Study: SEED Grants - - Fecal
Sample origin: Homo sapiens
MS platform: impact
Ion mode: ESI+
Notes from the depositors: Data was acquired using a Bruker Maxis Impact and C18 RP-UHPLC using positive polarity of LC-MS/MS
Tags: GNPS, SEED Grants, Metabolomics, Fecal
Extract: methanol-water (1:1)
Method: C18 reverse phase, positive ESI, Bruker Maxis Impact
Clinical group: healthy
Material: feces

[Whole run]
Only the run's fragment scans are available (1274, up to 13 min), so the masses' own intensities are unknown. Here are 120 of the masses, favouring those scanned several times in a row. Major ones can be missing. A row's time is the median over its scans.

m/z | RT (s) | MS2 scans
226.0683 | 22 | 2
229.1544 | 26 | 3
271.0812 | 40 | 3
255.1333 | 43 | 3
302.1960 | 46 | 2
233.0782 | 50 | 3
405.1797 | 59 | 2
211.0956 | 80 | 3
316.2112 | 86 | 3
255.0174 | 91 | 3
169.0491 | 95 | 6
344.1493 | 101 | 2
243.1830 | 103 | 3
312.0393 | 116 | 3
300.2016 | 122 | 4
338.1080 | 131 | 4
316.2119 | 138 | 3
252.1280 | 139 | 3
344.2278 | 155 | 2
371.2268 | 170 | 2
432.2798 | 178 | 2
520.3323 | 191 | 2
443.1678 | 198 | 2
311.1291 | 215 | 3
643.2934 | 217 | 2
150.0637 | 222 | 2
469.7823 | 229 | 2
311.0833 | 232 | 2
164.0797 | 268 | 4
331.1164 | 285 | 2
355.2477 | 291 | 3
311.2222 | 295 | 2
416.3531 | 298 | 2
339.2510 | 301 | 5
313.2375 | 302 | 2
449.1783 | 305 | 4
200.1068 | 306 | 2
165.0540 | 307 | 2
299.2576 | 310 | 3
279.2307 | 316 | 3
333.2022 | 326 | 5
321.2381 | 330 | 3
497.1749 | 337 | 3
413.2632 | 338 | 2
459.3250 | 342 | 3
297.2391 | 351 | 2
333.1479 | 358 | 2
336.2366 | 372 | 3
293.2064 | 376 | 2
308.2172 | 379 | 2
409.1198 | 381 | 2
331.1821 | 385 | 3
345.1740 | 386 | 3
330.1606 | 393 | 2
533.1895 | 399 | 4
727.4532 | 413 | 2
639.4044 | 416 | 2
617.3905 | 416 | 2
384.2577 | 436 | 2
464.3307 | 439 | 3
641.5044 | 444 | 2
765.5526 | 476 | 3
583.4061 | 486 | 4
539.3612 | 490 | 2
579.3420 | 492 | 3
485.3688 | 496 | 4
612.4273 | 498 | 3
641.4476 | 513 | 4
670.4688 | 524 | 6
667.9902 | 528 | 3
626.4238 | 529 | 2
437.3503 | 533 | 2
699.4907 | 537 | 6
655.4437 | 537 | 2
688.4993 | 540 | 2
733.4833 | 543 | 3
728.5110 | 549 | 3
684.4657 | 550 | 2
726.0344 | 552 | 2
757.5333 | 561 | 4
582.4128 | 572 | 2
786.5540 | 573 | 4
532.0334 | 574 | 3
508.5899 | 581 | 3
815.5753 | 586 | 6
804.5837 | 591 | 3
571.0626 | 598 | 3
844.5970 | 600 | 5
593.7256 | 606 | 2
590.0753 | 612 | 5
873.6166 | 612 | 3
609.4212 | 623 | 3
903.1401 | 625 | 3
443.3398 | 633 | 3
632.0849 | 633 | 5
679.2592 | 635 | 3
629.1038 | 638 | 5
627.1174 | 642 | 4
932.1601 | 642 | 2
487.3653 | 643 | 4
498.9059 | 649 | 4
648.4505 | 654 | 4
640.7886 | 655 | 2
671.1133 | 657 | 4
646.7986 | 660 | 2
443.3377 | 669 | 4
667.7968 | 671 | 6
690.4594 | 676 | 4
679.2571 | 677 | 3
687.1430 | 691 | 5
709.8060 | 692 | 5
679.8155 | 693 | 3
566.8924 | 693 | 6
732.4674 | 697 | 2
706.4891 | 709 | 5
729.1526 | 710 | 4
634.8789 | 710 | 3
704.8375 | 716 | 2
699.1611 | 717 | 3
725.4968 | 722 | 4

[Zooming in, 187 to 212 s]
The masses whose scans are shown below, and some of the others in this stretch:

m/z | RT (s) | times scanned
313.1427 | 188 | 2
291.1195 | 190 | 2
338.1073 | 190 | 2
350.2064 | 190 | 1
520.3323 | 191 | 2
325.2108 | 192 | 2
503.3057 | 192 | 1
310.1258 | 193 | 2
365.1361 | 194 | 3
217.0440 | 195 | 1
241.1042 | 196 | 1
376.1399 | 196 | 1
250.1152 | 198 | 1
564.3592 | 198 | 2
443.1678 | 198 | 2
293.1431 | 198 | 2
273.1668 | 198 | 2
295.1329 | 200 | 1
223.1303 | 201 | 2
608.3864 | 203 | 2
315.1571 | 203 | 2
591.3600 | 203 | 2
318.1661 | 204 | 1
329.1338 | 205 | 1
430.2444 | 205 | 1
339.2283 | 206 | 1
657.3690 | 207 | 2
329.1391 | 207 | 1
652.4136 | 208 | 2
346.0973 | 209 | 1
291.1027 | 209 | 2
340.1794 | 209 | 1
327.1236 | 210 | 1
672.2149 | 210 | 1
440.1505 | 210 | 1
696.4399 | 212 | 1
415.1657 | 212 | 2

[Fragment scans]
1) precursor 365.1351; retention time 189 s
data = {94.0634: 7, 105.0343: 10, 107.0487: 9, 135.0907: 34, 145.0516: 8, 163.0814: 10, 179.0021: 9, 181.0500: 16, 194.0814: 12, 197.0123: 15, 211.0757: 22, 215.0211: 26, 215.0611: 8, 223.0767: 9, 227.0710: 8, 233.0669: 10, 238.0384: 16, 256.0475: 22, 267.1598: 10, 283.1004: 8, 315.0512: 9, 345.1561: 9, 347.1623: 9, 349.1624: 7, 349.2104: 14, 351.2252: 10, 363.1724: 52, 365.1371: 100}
Ion formula probably C20H22NaO5+. Another ion of the same compound would help confirm this. Some main peaks are unassigned, so the spectrum may be mixed.

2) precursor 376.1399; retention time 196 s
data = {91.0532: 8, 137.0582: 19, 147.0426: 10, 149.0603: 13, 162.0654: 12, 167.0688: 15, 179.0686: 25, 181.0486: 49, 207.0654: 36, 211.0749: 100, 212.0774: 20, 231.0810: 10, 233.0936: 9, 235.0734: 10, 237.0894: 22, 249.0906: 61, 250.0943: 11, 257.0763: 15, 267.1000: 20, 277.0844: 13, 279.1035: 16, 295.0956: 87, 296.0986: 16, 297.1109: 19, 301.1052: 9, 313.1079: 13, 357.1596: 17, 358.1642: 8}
Assigned product ions: 295.0956 C18H15O4+, 249.0906 C17H13O2+, 211.0749 C14H11O2+, 181.0486 C9H9O4+. Ion formula probably C19H22NO7+.

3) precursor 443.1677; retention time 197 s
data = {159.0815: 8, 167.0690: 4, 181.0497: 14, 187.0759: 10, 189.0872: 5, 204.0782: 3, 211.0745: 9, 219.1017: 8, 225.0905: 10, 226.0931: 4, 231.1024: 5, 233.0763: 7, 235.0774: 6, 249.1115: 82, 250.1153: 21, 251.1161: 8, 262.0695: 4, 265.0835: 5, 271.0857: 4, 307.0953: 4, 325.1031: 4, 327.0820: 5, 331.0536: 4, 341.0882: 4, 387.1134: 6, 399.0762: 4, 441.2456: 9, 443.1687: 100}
Tentative formulas, best first: C19H27N2O10+, score 0.10.

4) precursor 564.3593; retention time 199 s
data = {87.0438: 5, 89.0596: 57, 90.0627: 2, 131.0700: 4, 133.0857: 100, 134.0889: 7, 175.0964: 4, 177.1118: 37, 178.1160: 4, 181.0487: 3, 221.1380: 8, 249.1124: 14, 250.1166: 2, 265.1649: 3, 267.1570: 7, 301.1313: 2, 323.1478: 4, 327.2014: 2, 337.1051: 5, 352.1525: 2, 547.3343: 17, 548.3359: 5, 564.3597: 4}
Peaks explained: 133.0857 C6H13O3+, 89.0596 C4H9O2+. C24H50O13, [M+NH4]+: dodecaethylene glycol or an isomer (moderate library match). OCCOCCOCCOCCOCCOCCOCCOCCOCCOCCOCCOCCO

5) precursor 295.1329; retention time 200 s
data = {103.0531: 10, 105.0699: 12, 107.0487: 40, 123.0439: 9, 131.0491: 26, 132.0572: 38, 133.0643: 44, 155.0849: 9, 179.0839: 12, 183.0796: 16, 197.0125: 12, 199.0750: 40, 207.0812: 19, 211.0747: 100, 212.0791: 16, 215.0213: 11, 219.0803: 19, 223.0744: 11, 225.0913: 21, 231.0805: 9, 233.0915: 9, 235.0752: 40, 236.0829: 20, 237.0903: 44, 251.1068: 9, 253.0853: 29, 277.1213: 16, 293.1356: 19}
Assigned product ions: 237.0903 C16H13O2+, 235.0752 C16H11O2+, 211.0747 C14H11O2+, 133.0643 C9H9O+. C19H19O3+; most likely C19H18O3 as [M+H]+. No structure assigned.
Chance of each structure for C19H18O3 [M+H]+:
O=C1C=CCCc2ccc(O)c(c2)-c2cc(ccc2O)CC1, p=0.07
O=C1C=CCCc2ccc(cc2)Oc2cc(ccc2O)CC1 (in silico), p=0.03
other, p=0.90

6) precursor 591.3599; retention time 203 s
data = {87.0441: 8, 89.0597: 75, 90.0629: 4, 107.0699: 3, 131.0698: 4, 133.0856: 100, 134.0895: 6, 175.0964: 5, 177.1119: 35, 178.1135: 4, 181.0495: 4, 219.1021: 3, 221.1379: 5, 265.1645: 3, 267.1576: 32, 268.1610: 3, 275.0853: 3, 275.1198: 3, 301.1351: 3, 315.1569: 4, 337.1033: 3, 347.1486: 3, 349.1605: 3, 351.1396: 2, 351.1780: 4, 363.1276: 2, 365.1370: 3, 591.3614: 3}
Assigned product ions: 177.1119 C8H17O4+, 133.0856 C6H13O3+, 89.0597 C4H9O2+. Formula C26H54O14, ion [M+H]+. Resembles HO-PEG13-OH (OCCOCCOCCOCCOCCOCCOCCOCCOCCOCCOCCOCCOCCO) but not peak for peak; possibly an isomer.

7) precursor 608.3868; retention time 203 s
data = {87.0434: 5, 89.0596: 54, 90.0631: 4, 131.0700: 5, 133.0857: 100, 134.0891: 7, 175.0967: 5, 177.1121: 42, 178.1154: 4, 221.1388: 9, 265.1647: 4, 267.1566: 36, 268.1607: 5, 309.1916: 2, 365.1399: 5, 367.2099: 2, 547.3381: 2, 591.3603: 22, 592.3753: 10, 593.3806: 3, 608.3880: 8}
Appears at about the same time as scan 6, and the two masses fit one molecule, C26H54O14, as [M+H]+ there and [M+NH4]+ here. Mass differences fit NH3 to 591.3603. Peaks explained: 267.1566 C15H23O4+, 177.1121 C8H17O4+, 133.0857 C6H13O3+, 89.0596 C4H9O2+. [M+NH4]+ of C26H54O14, probably HO-PEG13-OH, OCCOCCOCCOCCOCCOCCOCCOCCOCCOCCOCCOCCOCCO. Class: Organooxygen compounds.
Chance of each structure for C26H54O14 [M+NH4]+:
HO-PEG13-OH, OCCOCCOCCOCCOCCOCCOCCOCCOCCOCCOCCOCCOCCO, p=0.71
other, p=0.29

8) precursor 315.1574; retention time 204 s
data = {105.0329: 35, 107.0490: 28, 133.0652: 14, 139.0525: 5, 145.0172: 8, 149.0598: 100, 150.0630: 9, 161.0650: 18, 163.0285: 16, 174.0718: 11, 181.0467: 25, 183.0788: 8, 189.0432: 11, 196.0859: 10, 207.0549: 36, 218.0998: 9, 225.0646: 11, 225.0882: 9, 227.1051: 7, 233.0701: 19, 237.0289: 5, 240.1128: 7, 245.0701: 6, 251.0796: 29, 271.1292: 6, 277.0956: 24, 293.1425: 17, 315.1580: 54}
Peaks explained: 181.0467 C9H9O4+, 149.0598 C9H9O2+, 107.0490 C7H7O+, 105.0329 C7H5O+. Ion formula probably C19H23O4+.

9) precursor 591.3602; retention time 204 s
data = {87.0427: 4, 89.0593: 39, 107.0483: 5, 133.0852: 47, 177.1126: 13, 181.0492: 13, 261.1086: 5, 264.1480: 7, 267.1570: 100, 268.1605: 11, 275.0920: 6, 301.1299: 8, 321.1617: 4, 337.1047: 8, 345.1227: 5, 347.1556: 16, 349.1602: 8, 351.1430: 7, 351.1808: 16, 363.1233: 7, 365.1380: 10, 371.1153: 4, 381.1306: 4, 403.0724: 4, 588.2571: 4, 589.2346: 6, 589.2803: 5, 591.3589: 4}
Comes out with scan 7, and together they fit one molecule, C26H54O14, as [M+NH4]+ there and [M+H]+ here. Assigned ions: 267.1570 C15H23O4+, 133.0852 C6H13O3+, 89.0593 C4H9O2+. [M+H]+ of C26H54O14, probably HO-PEG13-OH, OCCOCCOCCOCCOCCOCCOCCOCCOCCOCCOCCOCCOCCO.
Chance of each structure for C26H54O14 [M+H]+:
HO-PEG13-OH, OCCOCCOCCOCCOCCOCCOCCOCCOCCOCCOCCOCCOCCO, p=0.71
other, p=0.29

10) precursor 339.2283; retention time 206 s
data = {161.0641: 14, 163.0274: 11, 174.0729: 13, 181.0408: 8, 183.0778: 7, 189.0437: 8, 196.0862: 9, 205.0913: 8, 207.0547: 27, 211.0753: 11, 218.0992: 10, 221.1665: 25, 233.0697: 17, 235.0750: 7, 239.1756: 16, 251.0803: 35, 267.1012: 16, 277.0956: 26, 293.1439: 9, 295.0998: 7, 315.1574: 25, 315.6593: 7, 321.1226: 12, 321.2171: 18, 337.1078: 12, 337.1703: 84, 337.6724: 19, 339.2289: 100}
Mass differences fit H2O to 321.2171. Ion formula probably C18H31N2O4+. A better scan would help confirm this. Some main peaks are unassigned, so the spectrum may be mixed.

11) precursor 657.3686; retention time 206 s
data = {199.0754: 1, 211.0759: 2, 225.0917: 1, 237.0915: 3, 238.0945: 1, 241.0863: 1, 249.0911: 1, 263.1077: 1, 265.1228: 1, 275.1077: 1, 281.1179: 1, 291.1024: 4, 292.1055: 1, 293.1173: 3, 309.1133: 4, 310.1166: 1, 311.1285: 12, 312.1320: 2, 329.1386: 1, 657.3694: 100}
[M+Na]+ of C28H58O15; best candidate, uncertain: HO-PEG14-OH, OCCOCCOCCOCCOCCOCCOCCOCCOCCOCCOCCOCCOCCOCCO. Another ion of the same compound would help confirm this.

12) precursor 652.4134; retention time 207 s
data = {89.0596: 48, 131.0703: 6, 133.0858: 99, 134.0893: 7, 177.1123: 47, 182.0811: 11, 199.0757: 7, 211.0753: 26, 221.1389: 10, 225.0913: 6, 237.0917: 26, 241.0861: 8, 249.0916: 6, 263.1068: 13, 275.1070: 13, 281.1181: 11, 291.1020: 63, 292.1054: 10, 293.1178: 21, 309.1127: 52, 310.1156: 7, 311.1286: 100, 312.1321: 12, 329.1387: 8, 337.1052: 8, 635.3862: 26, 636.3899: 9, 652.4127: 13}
Appears at about the same time as scan 11, and together they fit one molecule, C28H58O15, as [M+Na]+ there and [M+NH4]+ here. Mass differences fit NH3 to 635.3862. Fragment formulas: 311.1286 C19H19O4+, 309.1127 C19H17O4+, 291.1020 C19H15O3+, 177.1123 C8H17O4+, 133.0858 C6H13O3+, 89.0596 C4H9O2+. [M+NH4]+ of C28H58O15; best candidate, uncertain: HO-PEG14-OH, OCCOCCOCCOCCOCCOCCOCCOCCOCCOCCOCCOCCOCCOCCO.
Chance of each structure for C28H58O15 [M+NH4]+:
HO-PEG14-OH, OCCOCCOCCOCCOCCOCCOCCOCCOCCOCCOCCOCCOCCOCCO, p=0.65
other, p=0.35

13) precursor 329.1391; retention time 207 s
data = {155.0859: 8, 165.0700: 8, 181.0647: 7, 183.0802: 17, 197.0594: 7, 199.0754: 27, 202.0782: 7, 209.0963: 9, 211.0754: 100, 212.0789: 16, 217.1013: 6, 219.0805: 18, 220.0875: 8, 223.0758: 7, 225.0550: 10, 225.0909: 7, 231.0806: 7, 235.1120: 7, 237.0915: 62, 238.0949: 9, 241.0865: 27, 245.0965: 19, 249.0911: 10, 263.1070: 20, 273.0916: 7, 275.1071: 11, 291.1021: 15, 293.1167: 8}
Fragments: 263.1070 C18H15O2+, 245.0965 C18H13O+, 241.0865 C15H13O3+, 237.0915 C16H13O2+, 211.0754 C14H11O2+, 199.0754 C13H11O2+. Composition C19H21O5+; not identified further.

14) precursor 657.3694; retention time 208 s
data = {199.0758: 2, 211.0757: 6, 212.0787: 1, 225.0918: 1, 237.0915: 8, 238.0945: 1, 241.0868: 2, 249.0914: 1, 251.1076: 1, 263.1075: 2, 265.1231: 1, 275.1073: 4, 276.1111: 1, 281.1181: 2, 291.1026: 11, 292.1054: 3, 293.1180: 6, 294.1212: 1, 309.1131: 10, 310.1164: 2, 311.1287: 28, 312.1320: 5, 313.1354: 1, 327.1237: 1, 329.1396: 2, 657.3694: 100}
[M+Na]+ of C28H58O15; best candidate, uncertain: HO-PEG14-OH, OCCOCCOCCOCCOCCOCCOCCOCCOCCOCCOCCOCCOCCOCCO. Another ion of the same compound would help confirm this.

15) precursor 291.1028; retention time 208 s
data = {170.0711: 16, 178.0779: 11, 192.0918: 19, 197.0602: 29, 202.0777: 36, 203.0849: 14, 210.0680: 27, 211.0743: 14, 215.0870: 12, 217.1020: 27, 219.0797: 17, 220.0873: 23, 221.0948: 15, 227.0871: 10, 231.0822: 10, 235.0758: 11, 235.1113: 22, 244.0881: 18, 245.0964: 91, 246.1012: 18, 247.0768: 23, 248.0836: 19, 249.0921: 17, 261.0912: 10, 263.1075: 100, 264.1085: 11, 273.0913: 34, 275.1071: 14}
Assigned ions: 263.1075 C18H15O2+, 245.0964 C18H13O+. Composition C19H15O3+; not identified further.

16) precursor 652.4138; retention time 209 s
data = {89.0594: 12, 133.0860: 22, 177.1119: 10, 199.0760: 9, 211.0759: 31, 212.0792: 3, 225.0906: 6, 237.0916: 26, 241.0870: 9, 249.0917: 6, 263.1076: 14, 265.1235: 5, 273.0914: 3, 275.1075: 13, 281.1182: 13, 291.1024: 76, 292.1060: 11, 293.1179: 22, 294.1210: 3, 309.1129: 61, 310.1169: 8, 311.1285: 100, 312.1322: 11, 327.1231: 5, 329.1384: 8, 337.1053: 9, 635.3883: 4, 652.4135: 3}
Comes out with scan 11, and together they fit one molecule, C28H58O15, as [M+Na]+ there and [M+NH4]+ here. [M+NH4]+ of C28H58O15; best candidate, uncertain: HO-PEG14-OH, OCCOCCOCCOCCOCCOCCOCCOCCOCCOCCOCCOCCOCCOCCO. A better scan would help confirm this.
Chance of each structure for C28H58O15 [M+NH4]+:
HO-PEG14-OH, OCCOCCOCCOCCOCCOCCOCCOCCOCCOCCOCCOCCOCCOCCO, p=0.64
other, p=0.36

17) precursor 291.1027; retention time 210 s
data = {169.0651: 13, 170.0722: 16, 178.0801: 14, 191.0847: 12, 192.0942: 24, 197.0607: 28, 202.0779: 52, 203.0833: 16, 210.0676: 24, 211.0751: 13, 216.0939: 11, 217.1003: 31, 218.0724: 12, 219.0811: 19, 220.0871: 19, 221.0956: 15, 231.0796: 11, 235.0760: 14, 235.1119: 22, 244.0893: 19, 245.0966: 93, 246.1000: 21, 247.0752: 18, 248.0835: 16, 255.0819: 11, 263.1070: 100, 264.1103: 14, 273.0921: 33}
Peaks explained: 273.0921 C19H13O2+, 263.1070 C18H15O2+, 245.0966 C18H13O+, 235.1119 C17H15O+, 217.1003 C17H13+, 197.0607 C13H9O2+. Composition C19H15O3+; not identified further.

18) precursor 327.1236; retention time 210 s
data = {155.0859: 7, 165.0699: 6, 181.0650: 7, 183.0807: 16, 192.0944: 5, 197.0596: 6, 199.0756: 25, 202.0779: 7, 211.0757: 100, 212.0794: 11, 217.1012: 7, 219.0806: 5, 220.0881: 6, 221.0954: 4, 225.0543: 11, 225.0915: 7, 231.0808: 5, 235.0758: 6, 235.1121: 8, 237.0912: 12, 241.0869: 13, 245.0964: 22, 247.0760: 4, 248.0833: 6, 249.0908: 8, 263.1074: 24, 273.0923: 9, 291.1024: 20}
Mass differences fit 2 H2O to 291.1024, CH2O2 + H2O to 263.1074. Assigned ions: 211.0757 C14H11O2+, 199.0756 C13H11O2+. C19H19O5+; most likely C19H18O5 as [M+H]+. No structure assigned.

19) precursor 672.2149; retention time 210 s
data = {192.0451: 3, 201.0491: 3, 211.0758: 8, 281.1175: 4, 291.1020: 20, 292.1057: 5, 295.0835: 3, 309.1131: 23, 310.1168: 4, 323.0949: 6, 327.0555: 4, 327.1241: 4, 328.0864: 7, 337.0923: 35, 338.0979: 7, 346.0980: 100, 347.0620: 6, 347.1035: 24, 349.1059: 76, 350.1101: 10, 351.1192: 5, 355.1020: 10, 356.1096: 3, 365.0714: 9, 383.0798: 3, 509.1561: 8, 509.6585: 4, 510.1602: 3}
Tentative formulas, best first: C29H38NO17+, score 0.39.

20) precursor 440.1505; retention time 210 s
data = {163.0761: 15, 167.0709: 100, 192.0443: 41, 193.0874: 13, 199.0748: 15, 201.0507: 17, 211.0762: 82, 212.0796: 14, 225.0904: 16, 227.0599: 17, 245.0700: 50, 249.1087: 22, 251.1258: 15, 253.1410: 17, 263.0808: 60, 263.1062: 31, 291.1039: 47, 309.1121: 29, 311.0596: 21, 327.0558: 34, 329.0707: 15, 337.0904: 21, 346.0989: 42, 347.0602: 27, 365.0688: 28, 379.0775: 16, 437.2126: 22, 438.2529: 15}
Tentative formulas, best first: C19H26N3O7S+, score 0.13.

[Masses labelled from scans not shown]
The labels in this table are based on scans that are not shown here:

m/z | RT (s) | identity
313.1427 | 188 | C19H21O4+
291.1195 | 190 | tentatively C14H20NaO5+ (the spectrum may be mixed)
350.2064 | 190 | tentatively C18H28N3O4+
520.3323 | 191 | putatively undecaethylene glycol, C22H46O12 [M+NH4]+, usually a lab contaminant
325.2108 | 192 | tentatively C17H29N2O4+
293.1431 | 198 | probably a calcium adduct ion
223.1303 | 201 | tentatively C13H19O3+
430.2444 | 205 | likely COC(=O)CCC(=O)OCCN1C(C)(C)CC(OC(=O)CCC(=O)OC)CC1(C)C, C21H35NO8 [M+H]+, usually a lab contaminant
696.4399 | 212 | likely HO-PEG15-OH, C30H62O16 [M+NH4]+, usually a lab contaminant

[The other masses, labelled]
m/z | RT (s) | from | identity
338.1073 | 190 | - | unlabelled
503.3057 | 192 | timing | probably [M+H]+ of the molecule that gives 520.3323 (putatively undecaethylene glycol), usually a lab contaminant
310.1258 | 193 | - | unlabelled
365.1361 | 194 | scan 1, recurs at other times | tentatively C20H22NaO5+ (the spectrum may be mixed) (perhaps background, or a peak's tail)
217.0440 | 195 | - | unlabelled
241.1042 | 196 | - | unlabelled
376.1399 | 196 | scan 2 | tentatively C19H22NO7+
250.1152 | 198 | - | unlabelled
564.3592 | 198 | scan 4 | tentatively dodecaethylene glycol or an isomer, C24H50O13 [M+NH4]+, usually a lab contaminant
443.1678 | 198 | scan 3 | unlabelled
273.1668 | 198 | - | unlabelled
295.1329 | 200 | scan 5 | probably C19H18O3 [M+H]+
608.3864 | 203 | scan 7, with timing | probably [M+NH4]+ of the molecule that gives 591.3600 (likely HO-PEG13-OH), usually a lab contaminant
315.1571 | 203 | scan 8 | tentatively C19H23O4+
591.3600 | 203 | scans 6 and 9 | likely HO-PEG13-OH, C26H54O14 [M+H]+, usually a lab contaminant
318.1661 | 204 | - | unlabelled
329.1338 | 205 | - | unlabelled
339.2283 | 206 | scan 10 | tentatively C18H31N2O4+ (the spectrum may be mixed)
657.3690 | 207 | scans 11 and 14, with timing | probably [M+Na]+ of the molecule that gives 652.4136 (tentatively HO-PEG14-OH), usually a lab contaminant
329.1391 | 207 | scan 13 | C19H21O5+
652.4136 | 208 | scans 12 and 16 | tentatively HO-PEG14-OH, C28H58O15 [M+NH4]+, usually a lab contaminant
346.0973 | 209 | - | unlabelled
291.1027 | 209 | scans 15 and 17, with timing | probably [M+H-2H2O]+ of the molecule that gives 327.1236 (C19H18O5)
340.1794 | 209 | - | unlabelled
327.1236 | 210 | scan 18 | probably C19H18O5 [M+H]+
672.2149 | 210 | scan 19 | unlabelled
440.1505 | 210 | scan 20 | unlabelled
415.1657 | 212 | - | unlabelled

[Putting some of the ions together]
- At 191 s, 2 masses probably come from one molecule, putatively undecaethylene glycol (C22H46O12), usually a lab contaminant: 520.3323 [M+NH4]+ and 503.3057 [M+H]+.
- At 203 s, 2 masses probably come from one molecule, likely HO-PEG13-OH (C26H54O14), usually a lab contaminant: 591.3600 [M+H]+ and 608.3864 [M+NH4]+.
- At 208 s, 2 masses probably come from one molecule, tentatively HO-PEG14-OH (C28H58O15), usually a lab contaminant: 652.4136 [M+NH4]+ and 657.3690 [M+Na]+.
- At 210 s, 2 masses probably come from one molecule, C19H18O5: 327.1236 [M+H]+ and 291.1027 [M+H-2H2O]+.